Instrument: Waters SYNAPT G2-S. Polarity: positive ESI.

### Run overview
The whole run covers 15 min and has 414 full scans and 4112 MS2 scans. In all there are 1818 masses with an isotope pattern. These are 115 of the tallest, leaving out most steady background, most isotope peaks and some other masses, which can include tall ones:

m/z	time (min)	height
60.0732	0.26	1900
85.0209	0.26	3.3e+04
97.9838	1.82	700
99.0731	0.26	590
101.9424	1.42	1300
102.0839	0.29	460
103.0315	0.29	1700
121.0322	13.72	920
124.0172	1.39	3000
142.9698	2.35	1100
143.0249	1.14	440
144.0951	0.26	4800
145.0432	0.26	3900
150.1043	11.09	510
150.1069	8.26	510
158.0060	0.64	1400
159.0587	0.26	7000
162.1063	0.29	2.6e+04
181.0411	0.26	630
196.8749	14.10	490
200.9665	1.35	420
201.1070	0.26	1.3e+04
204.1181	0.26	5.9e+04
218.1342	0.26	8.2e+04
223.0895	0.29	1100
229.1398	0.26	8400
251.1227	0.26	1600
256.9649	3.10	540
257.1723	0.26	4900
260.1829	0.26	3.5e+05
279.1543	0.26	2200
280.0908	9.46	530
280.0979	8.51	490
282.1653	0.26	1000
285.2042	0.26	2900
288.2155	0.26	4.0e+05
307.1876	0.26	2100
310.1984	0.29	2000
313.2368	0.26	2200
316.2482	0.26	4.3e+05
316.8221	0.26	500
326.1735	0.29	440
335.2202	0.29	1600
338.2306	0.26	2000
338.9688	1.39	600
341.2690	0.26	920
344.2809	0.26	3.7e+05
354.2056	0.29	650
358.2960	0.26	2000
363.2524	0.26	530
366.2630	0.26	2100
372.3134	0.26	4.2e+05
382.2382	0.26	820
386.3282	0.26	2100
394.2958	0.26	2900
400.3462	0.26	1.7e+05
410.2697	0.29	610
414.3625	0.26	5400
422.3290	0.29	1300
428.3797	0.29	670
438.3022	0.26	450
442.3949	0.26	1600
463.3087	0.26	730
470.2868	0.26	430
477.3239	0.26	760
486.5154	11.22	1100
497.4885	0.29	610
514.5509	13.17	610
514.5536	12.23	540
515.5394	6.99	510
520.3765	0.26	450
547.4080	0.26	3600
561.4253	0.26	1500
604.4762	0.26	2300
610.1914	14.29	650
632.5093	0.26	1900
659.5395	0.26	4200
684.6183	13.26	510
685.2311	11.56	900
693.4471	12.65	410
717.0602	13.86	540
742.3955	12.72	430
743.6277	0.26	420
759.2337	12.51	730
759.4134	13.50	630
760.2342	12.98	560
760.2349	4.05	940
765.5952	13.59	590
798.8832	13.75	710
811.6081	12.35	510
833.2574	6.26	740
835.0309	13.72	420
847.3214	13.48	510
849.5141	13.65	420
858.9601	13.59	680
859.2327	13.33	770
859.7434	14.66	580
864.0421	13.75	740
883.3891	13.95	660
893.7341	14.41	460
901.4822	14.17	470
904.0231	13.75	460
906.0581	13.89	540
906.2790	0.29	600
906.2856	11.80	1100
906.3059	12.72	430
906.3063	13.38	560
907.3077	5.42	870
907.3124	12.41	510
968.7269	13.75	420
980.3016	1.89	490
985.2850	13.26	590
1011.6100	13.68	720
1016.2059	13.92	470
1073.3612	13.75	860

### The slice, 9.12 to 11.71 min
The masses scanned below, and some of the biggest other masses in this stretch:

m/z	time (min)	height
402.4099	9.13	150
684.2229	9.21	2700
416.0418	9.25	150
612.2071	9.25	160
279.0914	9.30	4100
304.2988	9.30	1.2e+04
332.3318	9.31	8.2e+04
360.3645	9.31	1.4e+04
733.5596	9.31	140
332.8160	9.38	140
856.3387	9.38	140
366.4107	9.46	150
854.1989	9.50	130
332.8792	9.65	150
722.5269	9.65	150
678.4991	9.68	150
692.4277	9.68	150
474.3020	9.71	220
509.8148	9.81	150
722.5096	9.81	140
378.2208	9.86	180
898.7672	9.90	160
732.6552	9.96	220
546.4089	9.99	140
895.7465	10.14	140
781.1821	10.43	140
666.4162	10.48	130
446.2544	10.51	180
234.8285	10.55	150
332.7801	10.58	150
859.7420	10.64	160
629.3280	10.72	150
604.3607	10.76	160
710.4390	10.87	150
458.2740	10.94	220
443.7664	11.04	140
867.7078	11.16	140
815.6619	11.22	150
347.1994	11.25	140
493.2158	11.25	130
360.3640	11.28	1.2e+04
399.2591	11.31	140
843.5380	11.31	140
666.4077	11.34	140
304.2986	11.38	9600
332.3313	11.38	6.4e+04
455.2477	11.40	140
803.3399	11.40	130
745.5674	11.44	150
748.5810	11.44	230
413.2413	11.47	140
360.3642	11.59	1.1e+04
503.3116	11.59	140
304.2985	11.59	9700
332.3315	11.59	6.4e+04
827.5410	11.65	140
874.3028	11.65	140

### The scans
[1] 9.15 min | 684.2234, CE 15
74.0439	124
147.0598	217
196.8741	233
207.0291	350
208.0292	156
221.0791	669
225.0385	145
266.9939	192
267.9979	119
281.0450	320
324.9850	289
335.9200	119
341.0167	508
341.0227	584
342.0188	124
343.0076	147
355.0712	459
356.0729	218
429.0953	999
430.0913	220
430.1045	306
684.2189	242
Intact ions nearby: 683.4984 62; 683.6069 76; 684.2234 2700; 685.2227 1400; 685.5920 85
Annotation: Tentative formulas, best first: C29H38N3O16+ 0.10.

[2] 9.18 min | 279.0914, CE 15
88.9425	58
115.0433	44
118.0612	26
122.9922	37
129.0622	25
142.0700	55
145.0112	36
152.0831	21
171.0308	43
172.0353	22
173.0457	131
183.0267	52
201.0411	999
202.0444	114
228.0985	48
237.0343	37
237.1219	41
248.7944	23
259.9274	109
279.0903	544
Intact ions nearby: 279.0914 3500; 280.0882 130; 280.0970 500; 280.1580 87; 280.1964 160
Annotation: Likely Triphenylphosphine oxide, O=P(c1ccccc1)(c1ccccc1)c1ccccc1 (C18H15OP, [M+H]+). Some main peaks are unassigned, so the spectrum may be mixed.

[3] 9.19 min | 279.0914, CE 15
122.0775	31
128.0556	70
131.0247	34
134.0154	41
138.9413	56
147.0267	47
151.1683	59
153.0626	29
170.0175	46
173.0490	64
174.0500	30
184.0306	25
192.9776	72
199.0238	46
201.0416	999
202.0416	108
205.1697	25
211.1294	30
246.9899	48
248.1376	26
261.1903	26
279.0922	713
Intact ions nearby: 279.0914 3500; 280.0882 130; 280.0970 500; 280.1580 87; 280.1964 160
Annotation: Likely Triphenylphosphine oxide, O=P(c1ccccc1)(c1ccccc1)c1ccccc1 (C18H15OP, [M+H]+). Some main peaks are unassigned, so the spectrum may be mixed.

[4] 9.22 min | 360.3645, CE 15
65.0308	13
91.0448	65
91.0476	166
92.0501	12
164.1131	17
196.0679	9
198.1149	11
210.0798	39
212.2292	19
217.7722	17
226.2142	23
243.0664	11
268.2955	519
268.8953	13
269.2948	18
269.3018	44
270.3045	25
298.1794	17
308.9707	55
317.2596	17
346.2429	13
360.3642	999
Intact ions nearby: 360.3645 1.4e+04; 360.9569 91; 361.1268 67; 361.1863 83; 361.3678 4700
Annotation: Ion formula probably C25H46N+. A better scan would help confirm this.

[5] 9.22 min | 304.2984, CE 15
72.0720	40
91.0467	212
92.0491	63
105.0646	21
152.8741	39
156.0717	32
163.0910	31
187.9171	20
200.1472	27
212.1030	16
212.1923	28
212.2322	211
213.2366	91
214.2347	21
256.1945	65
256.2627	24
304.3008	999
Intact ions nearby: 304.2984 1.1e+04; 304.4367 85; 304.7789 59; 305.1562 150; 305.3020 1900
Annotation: Composition C21H38N+; not identified further.

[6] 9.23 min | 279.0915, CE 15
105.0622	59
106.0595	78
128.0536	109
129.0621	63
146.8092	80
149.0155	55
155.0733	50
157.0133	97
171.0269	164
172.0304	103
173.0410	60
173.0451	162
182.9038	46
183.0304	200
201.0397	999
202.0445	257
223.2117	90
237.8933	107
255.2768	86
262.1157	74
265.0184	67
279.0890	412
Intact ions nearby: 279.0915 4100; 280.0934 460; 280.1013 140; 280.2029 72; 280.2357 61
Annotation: [M+H]+ of C18H15OP; best candidate, uncertain: Triphenylphosphine oxide, O=P(c1ccccc1)(c1ccccc1)c1ccccc1. Some main peaks are unassigned, so the spectrum may be mixed.

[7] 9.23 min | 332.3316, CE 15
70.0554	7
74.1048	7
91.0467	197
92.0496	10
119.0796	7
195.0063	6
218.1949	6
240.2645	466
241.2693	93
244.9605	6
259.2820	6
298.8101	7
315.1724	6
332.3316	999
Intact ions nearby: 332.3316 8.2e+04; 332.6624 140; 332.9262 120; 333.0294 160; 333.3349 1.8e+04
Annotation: Composition C23H42N+; not identified further. A better scan would help confirm this.

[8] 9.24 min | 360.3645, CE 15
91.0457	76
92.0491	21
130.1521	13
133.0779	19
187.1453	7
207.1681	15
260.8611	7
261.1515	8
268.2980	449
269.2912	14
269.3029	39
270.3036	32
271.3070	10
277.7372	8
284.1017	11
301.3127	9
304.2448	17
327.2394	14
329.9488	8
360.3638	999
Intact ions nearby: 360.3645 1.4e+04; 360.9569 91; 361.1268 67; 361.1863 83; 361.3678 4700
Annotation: Tentatively Cetalkonium, CCCCCCCCCCCCCCCC[N+](C)(C)Cc1ccccc1 or a related isomer (C25H46N, [M]+). Estimated probability 0.65.
Peaks:
m/z 360.3638 precursor
m/z 268.2980 C18H38N+ (C7H8 lost)

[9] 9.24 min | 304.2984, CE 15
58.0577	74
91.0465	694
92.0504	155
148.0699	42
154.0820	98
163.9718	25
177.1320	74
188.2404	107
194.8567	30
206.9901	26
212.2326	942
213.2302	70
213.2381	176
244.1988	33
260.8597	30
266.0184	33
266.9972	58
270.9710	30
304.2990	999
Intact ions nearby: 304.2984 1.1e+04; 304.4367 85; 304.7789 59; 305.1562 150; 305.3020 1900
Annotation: Composition C21H38N+; not identified further. A better scan would help confirm this. Some main peaks are unassigned, so the spectrum may be mixed.

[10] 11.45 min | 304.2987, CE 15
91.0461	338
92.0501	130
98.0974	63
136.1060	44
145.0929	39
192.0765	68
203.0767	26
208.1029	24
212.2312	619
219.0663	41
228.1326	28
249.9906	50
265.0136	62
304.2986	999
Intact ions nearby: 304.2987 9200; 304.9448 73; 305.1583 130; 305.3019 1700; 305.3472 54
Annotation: Composition C21H38N+; not identified further.

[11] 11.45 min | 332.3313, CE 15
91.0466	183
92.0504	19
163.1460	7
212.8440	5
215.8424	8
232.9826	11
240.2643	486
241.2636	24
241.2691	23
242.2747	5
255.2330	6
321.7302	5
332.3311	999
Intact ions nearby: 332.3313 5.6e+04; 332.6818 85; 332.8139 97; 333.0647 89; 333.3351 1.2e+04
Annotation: Composition C23H42N+; not identified further. A better scan would help confirm this.

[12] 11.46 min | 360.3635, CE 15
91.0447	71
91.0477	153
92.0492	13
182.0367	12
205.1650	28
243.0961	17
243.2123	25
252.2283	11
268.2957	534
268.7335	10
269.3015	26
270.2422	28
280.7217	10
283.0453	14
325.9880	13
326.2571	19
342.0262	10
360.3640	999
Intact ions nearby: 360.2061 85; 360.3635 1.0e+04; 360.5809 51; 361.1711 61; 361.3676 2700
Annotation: Tentatively Cetalkonium, CCCCCCCCCCCCCCCC[N+](C)(C)Cc1ccccc1 or a related isomer (C25H46N, [M]+). Estimated probability 0.58. Class: Benzene and substituted derivatives. A better scan would help confirm this.
Peaks:
m/z 360.3640 precursor
m/z 268.2957 C18H38N+ (C7H8 lost)

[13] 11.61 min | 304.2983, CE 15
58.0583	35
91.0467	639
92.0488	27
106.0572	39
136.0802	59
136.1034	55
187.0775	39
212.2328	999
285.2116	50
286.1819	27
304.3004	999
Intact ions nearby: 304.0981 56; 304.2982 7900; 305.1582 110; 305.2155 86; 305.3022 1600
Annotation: Composition C21H38N+; not identified further. Some main peaks are unassigned, so the spectrum may be mixed.

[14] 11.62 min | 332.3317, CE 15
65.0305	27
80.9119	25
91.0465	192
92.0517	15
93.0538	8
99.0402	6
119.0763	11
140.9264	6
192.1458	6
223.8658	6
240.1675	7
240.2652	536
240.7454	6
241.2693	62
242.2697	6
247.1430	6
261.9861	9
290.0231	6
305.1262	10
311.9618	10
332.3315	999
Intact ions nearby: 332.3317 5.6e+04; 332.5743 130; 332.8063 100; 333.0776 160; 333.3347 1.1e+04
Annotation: Likely Benzyl-dimethyl-tetradecylammonium, CCCCCCCCCCCCCC[N+](C)(C)Cc1ccccc1 or a close isomer (C23H42N, [M]+). A better scan would help confirm this. Estimated probability 0.90.
Peaks:
m/z 332.3315 precursor
m/z 240.2652 C16H34N+ (C7H8 lost)

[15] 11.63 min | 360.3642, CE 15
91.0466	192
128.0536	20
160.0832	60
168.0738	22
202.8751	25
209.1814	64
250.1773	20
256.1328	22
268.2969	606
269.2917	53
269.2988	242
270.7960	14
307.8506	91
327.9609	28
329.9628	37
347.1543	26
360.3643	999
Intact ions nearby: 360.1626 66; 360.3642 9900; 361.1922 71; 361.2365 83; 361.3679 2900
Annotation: Tentatively Cetalkonium, CCCCCCCCCCCCCCCC[N+](C)(C)Cc1ccccc1 or a related isomer (C25H46N, [M]+). A better scan would help confirm this. Estimated probability 0.57.
Peaks:
m/z 360.3643 precursor
m/z 268.2969 C18H38N+ (C7H8 lost)

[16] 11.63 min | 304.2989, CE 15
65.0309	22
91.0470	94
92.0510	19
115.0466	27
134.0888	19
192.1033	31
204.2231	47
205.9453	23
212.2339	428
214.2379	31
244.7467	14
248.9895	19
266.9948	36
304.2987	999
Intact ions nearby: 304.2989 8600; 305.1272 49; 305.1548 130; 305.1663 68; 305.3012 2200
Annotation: [M]+ of C21H38N: Benzododecinium, CCCCCCCCCCCC[N+](C)(C)Cc1ccccc1, or an isomer much like it. Estimated probability 0.91. Class: Benzene and substituted derivatives. A better scan would help confirm this.
Peaks:
m/z 304.2987 precursor
m/z 212.2339 C14H30N+ (C7H8 lost)

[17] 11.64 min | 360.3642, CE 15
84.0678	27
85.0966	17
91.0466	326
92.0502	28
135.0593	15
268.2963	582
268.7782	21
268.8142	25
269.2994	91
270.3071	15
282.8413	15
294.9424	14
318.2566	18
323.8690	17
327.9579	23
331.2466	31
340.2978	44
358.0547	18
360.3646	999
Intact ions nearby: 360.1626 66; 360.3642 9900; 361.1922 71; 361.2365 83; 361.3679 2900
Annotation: Tentatively Cetalkonium, CCCCCCCCCCCCCCCC[N+](C)(C)Cc1ccccc1 or a related isomer (C25H46N, [M]+). A better scan would help confirm this. Estimated probability 0.58.
Peaks:
m/z 360.3646 precursor
m/z 268.2963 C18H38N+ (C7H8 lost)

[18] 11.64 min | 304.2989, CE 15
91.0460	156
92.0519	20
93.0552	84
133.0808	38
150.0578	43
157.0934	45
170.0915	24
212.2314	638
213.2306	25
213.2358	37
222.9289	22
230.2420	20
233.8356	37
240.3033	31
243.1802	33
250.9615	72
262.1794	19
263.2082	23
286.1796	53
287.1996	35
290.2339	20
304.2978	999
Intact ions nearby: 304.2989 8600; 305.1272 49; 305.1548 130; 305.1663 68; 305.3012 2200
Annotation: Composition C21H38N+; not identified further. A better scan would help confirm this.

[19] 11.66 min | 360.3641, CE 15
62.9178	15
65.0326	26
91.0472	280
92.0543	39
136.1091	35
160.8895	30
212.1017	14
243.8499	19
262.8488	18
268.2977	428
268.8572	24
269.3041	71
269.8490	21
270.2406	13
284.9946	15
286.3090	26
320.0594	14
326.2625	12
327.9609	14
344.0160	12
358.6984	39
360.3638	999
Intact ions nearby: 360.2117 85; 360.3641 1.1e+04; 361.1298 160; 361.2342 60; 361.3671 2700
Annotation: Tentatively Cetalkonium, CCCCCCCCCCCCCCCC[N+](C)(C)Cc1ccccc1 or a related isomer (C25H46N, [M]+). A better scan would help confirm this. Estimated probability 0.58.
Peaks:
m/z 360.3638 precursor
m/z 268.2977 C18H38N+ (C7H8 lost)

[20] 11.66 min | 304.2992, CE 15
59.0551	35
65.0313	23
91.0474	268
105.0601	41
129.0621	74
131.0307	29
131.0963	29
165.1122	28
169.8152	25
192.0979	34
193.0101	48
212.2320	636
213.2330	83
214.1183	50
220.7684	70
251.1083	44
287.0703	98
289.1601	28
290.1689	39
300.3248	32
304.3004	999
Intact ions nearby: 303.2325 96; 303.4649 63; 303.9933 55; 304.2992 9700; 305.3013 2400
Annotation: Composition C21H38N+; not identified further. A better scan would help confirm this.

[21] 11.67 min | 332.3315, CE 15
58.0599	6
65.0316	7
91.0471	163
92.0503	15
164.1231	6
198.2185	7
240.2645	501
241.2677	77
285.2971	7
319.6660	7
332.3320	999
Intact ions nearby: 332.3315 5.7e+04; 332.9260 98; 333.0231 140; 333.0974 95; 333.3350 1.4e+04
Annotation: Composition C23H42N+; not identified further. A better scan would help confirm this.

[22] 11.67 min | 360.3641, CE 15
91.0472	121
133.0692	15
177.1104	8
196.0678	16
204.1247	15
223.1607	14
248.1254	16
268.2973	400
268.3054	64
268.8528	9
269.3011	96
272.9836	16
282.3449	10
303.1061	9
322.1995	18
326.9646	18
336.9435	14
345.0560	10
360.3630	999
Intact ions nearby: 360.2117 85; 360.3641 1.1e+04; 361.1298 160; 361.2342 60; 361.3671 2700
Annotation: Tentatively Cetalkonium, CCCCCCCCCCCCCCCC[N+](C)(C)Cc1ccccc1 or a related isomer (C25H46N, [M]+). A better scan would help confirm this. Estimated probability 0.58.
Peaks:
m/z 360.3630 precursor
m/z 268.2973 C18H38N+ (C7H8 lost)

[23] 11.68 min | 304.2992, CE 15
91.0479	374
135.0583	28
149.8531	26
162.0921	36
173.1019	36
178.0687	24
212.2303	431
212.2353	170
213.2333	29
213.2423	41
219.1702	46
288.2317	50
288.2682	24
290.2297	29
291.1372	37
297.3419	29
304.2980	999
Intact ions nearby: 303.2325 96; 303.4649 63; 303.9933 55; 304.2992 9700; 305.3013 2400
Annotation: Composition C21H38N+; not identified further. A better scan would help confirm this.

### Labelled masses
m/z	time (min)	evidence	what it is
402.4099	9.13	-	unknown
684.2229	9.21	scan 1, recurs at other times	unknown (perhaps background, or a peak's tail)
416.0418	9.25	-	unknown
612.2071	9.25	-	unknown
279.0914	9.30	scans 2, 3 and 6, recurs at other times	likely Triphenylphosphine oxide, C18H15OP [M+H]+ (the spectrum may be mixed), usually a lab contaminant (perhaps background, or a peak's tail)
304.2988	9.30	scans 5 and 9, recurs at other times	probably C21H38N+ (perhaps background, or a peak's tail)
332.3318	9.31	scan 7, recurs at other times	probably C23H42N+ (perhaps background, or a peak's tail)
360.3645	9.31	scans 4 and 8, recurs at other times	tentatively Cetalkonium or an isomer, C25H46N [M]+, usually a lab contaminant (perhaps background, or a peak's tail)
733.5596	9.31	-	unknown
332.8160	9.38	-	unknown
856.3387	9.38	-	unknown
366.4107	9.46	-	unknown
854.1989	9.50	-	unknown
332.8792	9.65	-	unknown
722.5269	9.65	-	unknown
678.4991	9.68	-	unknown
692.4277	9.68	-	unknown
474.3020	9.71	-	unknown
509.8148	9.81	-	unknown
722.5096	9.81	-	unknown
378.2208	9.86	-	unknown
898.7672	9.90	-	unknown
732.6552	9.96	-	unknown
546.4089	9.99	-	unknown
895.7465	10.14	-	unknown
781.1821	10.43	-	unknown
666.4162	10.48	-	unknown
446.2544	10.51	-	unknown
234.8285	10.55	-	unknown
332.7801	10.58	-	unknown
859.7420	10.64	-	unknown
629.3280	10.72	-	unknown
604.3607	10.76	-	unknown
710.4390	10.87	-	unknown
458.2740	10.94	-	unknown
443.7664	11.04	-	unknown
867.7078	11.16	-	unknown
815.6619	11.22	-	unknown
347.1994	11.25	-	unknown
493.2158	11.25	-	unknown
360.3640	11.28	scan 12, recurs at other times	tentatively Cetalkonium or an isomer, C25H46N [M]+, usually a lab contaminant (perhaps background, or a peak's tail)
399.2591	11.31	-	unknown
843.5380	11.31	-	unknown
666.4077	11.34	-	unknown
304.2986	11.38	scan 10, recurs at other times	probably C21H38N+ (perhaps background, or a peak's tail)
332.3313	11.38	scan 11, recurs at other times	probably C23H42N+ (perhaps background, or a peak's tail)
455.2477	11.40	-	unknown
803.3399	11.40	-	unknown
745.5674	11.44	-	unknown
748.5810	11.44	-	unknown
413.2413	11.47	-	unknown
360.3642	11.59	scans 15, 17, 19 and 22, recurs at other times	tentatively Cetalkonium or an isomer, C25H46N [M]+, usually a lab contaminant (perhaps background, or a peak's tail)
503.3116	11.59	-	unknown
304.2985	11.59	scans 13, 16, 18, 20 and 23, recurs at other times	likely Benzododecinium or an isomer, C21H38N [M]+, usually a lab contaminant (perhaps background, or a peak's tail)
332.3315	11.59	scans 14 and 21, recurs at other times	likely Benzyl-dimethyl-tetradecylammonium or an isomer, C23H42N [M]+, usually a lab contaminant (perhaps background, or a peak's tail)
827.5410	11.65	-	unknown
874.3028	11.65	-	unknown